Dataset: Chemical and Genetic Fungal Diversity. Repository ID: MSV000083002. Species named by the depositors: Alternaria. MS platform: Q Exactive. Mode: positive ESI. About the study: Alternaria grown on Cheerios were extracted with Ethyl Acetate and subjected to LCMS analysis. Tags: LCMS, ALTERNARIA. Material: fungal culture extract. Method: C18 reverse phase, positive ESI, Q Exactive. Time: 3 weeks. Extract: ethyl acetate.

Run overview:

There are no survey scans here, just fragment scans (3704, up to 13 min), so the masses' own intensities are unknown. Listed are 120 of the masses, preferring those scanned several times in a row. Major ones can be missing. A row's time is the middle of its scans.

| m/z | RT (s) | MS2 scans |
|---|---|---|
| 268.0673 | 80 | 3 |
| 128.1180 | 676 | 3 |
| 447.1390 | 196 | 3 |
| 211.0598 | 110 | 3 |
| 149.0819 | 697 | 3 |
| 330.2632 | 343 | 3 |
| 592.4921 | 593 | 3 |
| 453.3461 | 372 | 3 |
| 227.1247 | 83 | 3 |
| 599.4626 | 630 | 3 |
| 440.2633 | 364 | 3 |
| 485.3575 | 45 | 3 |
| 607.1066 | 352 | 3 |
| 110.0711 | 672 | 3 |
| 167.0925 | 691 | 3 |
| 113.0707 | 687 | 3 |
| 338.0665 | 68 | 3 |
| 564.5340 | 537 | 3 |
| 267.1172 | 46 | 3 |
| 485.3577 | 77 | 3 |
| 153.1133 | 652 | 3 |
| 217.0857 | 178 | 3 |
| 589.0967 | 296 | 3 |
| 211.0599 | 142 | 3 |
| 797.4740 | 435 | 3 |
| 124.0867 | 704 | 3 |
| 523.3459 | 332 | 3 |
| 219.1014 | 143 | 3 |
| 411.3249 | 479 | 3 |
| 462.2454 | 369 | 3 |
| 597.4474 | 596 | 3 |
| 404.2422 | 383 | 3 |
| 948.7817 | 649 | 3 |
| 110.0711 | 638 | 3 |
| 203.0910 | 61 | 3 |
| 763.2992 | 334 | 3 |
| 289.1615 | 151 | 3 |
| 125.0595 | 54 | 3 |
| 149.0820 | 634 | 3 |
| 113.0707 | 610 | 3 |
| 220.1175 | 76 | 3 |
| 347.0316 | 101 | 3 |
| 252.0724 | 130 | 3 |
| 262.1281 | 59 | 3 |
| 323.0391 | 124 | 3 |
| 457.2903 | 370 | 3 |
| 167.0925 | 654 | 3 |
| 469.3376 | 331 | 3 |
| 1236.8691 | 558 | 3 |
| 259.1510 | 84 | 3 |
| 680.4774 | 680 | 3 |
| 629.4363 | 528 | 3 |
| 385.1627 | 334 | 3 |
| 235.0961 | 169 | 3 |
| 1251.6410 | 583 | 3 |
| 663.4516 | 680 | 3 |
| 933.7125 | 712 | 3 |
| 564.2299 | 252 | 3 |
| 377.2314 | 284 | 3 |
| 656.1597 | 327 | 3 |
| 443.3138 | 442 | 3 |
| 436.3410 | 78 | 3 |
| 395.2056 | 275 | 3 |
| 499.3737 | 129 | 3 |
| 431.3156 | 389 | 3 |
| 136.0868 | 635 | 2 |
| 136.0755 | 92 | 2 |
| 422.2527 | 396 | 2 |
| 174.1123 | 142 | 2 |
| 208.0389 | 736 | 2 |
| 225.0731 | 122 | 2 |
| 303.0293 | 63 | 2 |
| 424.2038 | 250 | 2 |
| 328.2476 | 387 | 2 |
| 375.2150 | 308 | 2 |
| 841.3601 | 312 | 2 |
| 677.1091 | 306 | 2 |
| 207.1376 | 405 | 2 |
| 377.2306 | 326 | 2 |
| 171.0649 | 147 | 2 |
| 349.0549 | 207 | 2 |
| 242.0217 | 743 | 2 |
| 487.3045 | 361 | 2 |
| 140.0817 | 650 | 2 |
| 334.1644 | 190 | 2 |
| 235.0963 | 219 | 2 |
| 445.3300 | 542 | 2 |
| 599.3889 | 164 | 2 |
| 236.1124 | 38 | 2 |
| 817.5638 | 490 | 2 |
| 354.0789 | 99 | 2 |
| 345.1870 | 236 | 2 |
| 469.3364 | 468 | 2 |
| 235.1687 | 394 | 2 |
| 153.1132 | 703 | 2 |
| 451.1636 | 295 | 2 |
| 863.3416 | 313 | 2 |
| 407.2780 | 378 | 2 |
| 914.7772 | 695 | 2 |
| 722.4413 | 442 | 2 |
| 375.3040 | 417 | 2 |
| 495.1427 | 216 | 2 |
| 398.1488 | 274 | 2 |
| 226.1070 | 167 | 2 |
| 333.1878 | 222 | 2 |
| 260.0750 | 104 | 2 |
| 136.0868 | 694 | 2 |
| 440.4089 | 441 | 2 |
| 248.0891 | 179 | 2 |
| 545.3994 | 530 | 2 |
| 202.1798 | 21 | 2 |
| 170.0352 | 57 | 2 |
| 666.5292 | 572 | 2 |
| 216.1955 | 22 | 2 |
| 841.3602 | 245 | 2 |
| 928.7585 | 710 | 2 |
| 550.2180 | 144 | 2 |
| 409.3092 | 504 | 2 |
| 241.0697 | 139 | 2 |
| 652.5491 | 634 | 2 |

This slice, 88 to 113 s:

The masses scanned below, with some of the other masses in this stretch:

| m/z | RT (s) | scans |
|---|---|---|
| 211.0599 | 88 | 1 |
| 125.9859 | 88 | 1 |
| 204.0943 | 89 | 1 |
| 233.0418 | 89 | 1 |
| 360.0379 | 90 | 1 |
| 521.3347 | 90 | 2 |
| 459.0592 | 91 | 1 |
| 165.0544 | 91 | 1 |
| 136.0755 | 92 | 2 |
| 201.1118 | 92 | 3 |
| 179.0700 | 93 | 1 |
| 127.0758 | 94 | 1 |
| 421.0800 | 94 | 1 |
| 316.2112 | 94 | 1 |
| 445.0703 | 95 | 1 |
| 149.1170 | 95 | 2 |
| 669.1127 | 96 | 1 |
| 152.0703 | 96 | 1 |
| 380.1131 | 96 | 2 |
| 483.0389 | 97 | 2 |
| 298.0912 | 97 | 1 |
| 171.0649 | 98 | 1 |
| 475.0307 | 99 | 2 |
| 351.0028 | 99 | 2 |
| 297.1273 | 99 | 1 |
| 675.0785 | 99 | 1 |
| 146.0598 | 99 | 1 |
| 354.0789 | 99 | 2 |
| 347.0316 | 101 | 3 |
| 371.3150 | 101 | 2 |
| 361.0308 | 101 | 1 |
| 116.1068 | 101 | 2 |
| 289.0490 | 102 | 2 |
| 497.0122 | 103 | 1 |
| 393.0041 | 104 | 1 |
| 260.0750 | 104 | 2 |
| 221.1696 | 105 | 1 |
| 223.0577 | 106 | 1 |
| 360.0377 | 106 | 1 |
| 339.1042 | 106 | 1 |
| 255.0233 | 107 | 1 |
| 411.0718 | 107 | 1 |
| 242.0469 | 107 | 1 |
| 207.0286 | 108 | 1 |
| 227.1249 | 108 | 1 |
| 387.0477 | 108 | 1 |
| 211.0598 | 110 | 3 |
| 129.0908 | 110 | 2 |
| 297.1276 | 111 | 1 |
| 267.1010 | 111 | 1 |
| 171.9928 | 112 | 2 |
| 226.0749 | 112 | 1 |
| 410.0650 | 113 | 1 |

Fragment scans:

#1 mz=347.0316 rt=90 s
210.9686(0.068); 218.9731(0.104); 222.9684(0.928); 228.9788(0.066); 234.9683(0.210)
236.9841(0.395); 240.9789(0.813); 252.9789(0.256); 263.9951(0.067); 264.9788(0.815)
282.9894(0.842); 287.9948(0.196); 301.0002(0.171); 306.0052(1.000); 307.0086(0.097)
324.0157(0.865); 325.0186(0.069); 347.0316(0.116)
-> Reads as iron adduct ion (FeC14H15N2O5+).

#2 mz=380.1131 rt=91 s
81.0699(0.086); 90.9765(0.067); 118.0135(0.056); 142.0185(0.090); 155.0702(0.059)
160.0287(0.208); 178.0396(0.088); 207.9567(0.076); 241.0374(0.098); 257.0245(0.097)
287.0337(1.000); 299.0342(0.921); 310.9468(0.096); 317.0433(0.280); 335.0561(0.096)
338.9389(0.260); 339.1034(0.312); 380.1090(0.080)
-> Low-mass fragments fit 155.0702 C8H11O3+, 81.0699 C6H9+. No formula scored well. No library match.

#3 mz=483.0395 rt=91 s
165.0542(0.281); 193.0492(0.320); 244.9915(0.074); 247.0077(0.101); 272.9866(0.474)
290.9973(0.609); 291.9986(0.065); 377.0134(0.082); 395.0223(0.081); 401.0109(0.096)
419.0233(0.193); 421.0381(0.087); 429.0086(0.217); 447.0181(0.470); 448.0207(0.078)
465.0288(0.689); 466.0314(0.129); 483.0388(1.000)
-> Losses from the precursor: H2O to 465.0288, 2 H2O to 447.0181, 3 H2O to 429.0086, CH2O2 + H2O to 419.0233. No formula scored well. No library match.

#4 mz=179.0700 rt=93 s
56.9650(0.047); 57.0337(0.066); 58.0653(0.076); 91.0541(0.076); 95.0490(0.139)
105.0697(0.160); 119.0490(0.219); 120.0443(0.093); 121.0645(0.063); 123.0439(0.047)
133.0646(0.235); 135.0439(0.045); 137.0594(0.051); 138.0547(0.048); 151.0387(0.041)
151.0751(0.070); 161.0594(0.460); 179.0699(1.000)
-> C10H11O3+; most likely C10H10O3 as [M+H]+. No structure assigned.
Peak formulas, by exact mass:
179.0699 C10H11O3+ (precursor)
161.0594 C10H9O2+
151.0751 C9H11O2+
151.0387 C8H7O3+
137.0594 C8H9O2+
135.0439 C8H7O2+
133.0646 C9H9O+
123.0439 C7H7O2+
121.0645 C8H9O+
119.0490 C8H7O+
105.0697 C8H9+
95.0490 C6H7O+
91.0541 C7H7+
57.0337 C3H5O+

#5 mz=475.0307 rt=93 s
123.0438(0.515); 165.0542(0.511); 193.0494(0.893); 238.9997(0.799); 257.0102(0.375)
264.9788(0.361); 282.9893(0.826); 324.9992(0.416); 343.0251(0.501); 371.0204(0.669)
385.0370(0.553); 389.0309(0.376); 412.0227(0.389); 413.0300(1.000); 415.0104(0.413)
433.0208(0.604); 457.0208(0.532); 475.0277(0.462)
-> Reads as metal adduct ion.

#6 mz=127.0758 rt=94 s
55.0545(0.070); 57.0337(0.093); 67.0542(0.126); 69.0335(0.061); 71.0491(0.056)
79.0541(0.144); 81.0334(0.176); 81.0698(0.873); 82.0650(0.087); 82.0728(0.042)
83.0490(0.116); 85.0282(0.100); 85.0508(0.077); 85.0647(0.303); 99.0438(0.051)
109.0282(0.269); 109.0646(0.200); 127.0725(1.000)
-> Losses from the precursor: H2O to 109.0646, C2H2O to 85.0647, CH2O2 to 81.0698, C2H6O to 81.0334. Low-mass fragments fit 109.0646 C7H9O+, 99.0438 C5H7O2+, 85.0647 C5H9O+, 85.0282 C4H5O2+, 83.0490 C5H7O+, 82.0650 C5H8N+, 81.0698 C6H9+, 81.0334 C5H5O+, 79.0541 C6H7+, 71.0491 C4H7O+, 69.0335 C4H5O+, 67.0542 C5H7+, 57.0337 C3H5O+, 55.0545 C4H7+. No formula scored well. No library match.

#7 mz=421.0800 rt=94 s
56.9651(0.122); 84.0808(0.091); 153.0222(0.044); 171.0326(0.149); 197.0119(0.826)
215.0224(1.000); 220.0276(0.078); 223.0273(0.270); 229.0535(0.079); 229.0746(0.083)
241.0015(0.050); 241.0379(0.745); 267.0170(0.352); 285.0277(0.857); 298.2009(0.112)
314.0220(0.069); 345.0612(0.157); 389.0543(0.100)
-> Losses from the precursor: CH4O to 389.0543. Low-mass fragments fit 84.0808 C5H10N+. Formula candidates: C17H17N4O7S+, score 0.26. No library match.

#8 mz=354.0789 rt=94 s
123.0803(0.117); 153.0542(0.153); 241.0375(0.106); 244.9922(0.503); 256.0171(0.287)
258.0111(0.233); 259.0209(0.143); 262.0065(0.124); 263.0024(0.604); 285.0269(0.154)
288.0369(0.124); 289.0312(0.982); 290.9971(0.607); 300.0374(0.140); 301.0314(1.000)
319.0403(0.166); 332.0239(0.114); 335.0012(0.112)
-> Reads as metal adduct ion.

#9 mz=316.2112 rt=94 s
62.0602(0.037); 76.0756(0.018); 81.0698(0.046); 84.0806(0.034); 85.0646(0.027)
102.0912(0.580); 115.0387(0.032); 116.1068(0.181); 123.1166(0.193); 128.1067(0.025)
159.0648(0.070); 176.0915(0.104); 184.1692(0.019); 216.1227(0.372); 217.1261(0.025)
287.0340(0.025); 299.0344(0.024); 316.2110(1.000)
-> [M+H]+ of C16H29NO5; a weak lead is COC(=O)CCC(=O)OCCN1C(C)(C)CC(O)CC1(C)C or something close to it.
Possible structures for C16H29NO5 [M+H]+ (probability):
COC(=O)CCC(=O)OCCN1C(C)(C)CC(O)CC1(C)C (0.17)
C=C(CC(=O)OC)OOCCN1C(C)(C)CC(O)CC1(C)C (0.06)
COC(=O)CCC(=O)OCCN1C(C)(C)CCC(O)C1(C)C (0.05)
COC(=O)CCC(=O)OC1CC(C)(C)N(CCO)C(C)(C)C1 (in silico) (0.03)
none of these (0.69)
Peak formulas, by exact mass:
316.2110 C16H30NO5+ (precursor)
216.1227 C10H18NO4+
176.0915 C7H14NO4+
159.0648 C7H11O4+
128.1067 C7H14NO+
123.1166 C9H15+
116.1068 C6H14NO+
115.0387 C5H7O3+
102.0912 C5H12NO+
85.0646 C5H9O+
84.0806 C5H10N+
81.0698 C6H9+
62.0602 C2H8NO+

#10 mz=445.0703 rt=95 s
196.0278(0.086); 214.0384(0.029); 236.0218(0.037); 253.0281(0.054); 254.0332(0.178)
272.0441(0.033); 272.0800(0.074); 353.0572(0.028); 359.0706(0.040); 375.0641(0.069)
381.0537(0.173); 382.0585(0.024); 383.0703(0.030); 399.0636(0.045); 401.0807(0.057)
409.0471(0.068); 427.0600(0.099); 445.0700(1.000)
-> Losses from the precursor: H2O to 427.0600, CO2 to 401.0807, CH2O2 + H2O to 381.0537, C3H2O3 to 359.0706. No formula scored well. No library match.

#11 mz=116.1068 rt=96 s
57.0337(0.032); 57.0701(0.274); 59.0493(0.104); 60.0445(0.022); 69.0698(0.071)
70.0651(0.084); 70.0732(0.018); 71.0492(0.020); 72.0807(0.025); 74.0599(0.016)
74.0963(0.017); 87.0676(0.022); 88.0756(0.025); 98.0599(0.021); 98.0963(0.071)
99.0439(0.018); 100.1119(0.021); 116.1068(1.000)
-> Composition C6H14NO+; not identified further.
Peak formulas, by exact mass:
116.1068 C6H14NO+ (precursor)
98.0963 C6H12N+
88.0756 C4H10NO+
74.0963 C4H12N+
74.0599 C3H8NO+
72.0807 C4H10N+
71.0492 C4H7O+
70.0651 C4H8N+
69.0698 C5H9+
60.0445 C2H6NO+
59.0493 C3H7O+
57.0701 C4H9+
57.0337 C3H5O+

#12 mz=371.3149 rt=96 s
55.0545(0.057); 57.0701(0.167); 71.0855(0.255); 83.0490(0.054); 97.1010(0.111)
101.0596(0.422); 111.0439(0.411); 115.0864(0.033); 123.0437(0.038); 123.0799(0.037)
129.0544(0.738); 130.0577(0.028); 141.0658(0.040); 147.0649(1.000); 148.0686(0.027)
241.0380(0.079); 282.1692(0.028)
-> Level 3: C22H42O4 | [M+H]+ | Di(2-ethylhexyl) adipate or isomer | CCCCC(CC)COC(=O)CCCCC(=O)OCC(CC)CCCC.
Peak formulas, by exact mass:
147.0649 C6H11O4+
129.0544 C6H9O3+
111.0439 C6H7O2+
101.0596 C5H9O2+
71.0855 C5H11+
57.0701 C4H9+
55.0545 C4H7+

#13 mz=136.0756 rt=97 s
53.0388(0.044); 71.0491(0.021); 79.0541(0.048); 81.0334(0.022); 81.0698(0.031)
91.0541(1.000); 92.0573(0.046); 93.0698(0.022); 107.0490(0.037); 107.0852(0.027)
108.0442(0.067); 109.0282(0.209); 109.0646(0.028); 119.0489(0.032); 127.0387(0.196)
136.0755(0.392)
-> Composition C8H10NO+; not identified further.
Peak formulas, by exact mass:
136.0755 C8H10NO+ (precursor)
108.0442 C6H6NO+
91.0541 C7H7+
79.0541 C6H7+
53.0388 C4H5+

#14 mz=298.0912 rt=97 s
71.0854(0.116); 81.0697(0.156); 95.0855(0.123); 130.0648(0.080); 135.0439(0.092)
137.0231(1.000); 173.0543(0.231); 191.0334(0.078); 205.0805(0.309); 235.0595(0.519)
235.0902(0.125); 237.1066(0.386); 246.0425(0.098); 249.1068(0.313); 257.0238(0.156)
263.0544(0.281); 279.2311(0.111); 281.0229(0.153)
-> Tentative composition C13H16NO7+.
Peak formulas, by exact mass:
263.0544 C13H11O6+
235.0595 C12H11O5+
191.0334 C10H7O4+
137.0231 C7H5O3+
135.0439 C8H7O2+
130.0648 C9H8N+
95.0855 C7H11+
81.0697 C6H9+
71.0854 C5H11+

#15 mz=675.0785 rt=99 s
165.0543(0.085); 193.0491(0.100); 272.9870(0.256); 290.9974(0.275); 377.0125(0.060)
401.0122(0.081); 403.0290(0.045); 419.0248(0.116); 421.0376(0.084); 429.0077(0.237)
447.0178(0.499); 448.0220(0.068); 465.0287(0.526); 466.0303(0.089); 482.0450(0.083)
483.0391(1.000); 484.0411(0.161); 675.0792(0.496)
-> Formula candidates: C27H24NaO19+, score 0.32. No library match.

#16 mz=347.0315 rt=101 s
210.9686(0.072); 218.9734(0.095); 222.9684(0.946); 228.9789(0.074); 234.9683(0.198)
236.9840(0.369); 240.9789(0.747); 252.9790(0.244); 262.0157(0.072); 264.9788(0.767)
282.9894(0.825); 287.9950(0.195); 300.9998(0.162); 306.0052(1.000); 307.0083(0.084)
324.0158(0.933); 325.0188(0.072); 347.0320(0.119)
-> Reads as iron adduct ion (FeC14H15N2O5+).

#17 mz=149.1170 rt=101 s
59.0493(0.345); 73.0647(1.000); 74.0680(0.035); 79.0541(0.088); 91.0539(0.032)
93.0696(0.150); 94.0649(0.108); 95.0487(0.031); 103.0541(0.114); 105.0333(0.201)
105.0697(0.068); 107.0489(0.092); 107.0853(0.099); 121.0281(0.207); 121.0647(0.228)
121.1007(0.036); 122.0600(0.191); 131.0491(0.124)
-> C7H17O3+; most likely C7H16O3 as [M+H]+. No structure assigned. Likely class: Organooxygen compounds.
Peak formulas, by exact mass:
79.0541 C6H7+
73.0647 C4H9O+
59.0493 C3H7O+

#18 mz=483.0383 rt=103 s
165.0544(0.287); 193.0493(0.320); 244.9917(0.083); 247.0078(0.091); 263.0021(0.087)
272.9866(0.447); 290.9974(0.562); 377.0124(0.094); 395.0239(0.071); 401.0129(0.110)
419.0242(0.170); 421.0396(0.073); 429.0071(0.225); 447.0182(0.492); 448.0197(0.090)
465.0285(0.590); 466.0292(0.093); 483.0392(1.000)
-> Losses from the precursor: H2O to 465.0285, 2 H2O to 447.0182, 3 H2O to 429.0071. Formula candidates: C19H15O15+, score 0.87. Assuming C19H15O15+: peaks explained: 465.0285 C19H13O14+, 447.0182 C19H11O13+, 421.0396 C18H13O12+, 419.0242 C18H11O12+, 395.0239 C16H11O12+, 377.0124 C16H9O11+, 290.9974 C9H7O11+, 272.9866 C9H5O10+, 263.0021 C8H7O10+, 247.0078 C8H7O9+, 244.9917 C8H5O9+, 193.0493 C10H9O4+, 165.0544 C9H9O3+. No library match.

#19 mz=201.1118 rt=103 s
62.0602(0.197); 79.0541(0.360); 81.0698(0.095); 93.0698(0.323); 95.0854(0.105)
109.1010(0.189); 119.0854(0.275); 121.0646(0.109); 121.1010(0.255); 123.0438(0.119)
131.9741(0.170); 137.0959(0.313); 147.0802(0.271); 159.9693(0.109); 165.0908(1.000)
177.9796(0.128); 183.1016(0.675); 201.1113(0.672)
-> Composition C10H17O4+; not identified further.
Peak formulas, by exact mass:
201.1113 C10H17O4+ (precursor)
183.1016 C10H15O3+
165.0908 C10H13O2+
147.0802 C10H11O+
137.0959 C9H13O+
123.0438 C7H7O2+
121.1010 C9H13+
121.0646 C8H9O+
119.0854 C9H11+
109.1010 C8H13+
95.0854 C7H11+
93.0698 C7H9+
81.0698 C6H9+
79.0541 C6H7+

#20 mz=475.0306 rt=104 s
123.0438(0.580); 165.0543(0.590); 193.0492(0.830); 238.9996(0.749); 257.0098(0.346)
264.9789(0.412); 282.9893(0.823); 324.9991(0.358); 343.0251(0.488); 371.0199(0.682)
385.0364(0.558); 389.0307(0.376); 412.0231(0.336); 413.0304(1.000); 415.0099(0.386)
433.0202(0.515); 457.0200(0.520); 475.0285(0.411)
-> Reads as metal adduct ion.

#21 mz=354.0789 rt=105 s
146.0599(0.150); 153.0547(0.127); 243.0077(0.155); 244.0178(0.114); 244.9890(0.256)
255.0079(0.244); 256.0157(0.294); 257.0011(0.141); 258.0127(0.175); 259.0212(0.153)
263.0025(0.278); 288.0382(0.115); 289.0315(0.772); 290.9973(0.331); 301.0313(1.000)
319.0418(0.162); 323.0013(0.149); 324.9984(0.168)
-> Reads as metal adduct ion.

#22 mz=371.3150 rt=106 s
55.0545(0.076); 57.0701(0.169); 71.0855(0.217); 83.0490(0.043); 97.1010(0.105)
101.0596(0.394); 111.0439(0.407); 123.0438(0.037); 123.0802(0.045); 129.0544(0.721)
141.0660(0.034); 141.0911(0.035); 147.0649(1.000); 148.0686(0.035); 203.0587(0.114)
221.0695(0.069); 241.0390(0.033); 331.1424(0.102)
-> Tentative: Di(2-ethylhexyl) adipate (C22H42O4, [M+H]+), CCCCC(CC)COC(=O)CCCCC(=O)OCC(CC)CCCC, or a close isomer.
Peak formulas, by exact mass:
147.0649 C6H11O4+
129.0544 C6H9O3+
111.0439 C6H7O2+
101.0596 C5H9O2+
71.0855 C5H11+
57.0701 C4H9+
55.0545 C4H7+

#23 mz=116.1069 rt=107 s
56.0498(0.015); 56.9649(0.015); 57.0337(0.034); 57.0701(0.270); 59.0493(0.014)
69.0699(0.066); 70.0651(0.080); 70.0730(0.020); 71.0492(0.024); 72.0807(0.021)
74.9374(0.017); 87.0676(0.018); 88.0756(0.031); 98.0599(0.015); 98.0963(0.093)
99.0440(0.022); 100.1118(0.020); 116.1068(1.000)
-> Composition C6H14NO+; not identified further.
Peak formulas, by exact mass:
116.1068 C6H14NO+ (precursor)
98.0963 C6H12N+
88.0756 C4H10NO+
72.0807 C4H10N+
71.0492 C4H7O+
70.0651 C4H8N+
69.0699 C5H9+
59.0493 C3H7O+
57.0701 C4H9+
57.0337 C3H5O+
56.0498 C3H6N+

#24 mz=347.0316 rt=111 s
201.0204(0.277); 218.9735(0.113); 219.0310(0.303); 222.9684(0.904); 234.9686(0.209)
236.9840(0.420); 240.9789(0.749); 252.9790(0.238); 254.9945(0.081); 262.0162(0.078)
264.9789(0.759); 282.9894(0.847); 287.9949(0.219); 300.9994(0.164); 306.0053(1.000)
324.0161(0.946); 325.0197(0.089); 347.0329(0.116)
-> Reads as iron adduct ion (FeC14H15N2O5+).

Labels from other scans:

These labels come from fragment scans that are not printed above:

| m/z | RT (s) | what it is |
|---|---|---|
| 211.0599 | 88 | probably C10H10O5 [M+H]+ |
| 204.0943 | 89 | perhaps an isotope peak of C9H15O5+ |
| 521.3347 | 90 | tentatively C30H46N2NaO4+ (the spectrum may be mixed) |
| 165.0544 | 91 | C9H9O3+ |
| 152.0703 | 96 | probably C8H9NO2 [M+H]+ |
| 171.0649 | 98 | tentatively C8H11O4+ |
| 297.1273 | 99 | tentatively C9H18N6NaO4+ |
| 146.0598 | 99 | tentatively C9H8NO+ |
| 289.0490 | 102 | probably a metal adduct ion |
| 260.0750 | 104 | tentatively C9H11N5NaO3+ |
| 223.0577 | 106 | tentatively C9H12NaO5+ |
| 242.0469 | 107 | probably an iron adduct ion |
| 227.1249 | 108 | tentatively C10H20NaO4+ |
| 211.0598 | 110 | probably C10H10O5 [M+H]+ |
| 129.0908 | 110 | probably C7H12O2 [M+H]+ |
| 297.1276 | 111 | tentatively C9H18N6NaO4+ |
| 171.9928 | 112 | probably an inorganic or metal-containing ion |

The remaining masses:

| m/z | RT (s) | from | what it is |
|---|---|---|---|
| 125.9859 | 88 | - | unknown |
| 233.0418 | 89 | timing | probably [M+Na]+ of the molecule that gives 211.0599 (C10H10O5) |
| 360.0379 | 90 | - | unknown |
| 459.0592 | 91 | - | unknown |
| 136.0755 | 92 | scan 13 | C8H10NO+ |
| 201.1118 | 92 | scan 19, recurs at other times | C10H17O4+ (perhaps background, or a peak's tail) |
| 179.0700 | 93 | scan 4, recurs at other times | probably C10H10O3 [M+H]+ (perhaps background, or a peak's tail) |
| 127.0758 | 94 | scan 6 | unknown |
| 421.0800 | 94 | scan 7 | unknown |
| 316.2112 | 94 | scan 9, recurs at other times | tentatively COC(=O)CCC(=O)OCCN1C(C)(C)CC(O)CC1(C)C or an isomer, C16H29NO5 [M+H]+, usually a lab contaminant (perhaps background, or a peak's tail) |
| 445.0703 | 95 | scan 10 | unknown |
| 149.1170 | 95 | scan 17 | probably C7H16O3 [M+H]+ |
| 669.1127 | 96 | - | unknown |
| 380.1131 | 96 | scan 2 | unknown |
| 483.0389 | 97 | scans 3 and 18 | unknown |
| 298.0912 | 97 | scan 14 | tentatively C13H16NO7+ |
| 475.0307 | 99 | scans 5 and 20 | probably a metal adduct ion |
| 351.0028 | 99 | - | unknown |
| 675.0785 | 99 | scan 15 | unknown |
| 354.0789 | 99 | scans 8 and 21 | probably a metal adduct ion |
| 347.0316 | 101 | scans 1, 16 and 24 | probably an iron adduct ion |
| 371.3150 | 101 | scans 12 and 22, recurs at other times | tentatively Di(2-ethylhexyl) adipate or an isomer, C22H42O4 [M+H]+, usually a lab contaminant (perhaps background, or a peak's tail) |
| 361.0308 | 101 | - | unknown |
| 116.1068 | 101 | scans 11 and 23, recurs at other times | C6H14NO+ (perhaps background, or a peak's tail) |
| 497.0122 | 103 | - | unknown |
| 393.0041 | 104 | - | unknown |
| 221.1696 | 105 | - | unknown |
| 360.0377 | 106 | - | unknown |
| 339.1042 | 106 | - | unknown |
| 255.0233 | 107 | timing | probably [M+2Na-H]+ of the molecule that gives 211.0598 (C10H10O5) |
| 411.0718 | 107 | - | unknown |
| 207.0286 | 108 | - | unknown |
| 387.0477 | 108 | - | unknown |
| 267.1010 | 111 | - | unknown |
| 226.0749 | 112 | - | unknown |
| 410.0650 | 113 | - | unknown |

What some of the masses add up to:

- At 88 s, 2 masses probably come from one molecule, C10H10O5: 211.0599 [M+H]+ and 233.0418 [M+Na]+.
- At 110 s, 2 masses probably come from one molecule, C10H10O5: 211.0598 [M+H]+ and 255.0233 [M+2Na-H]+.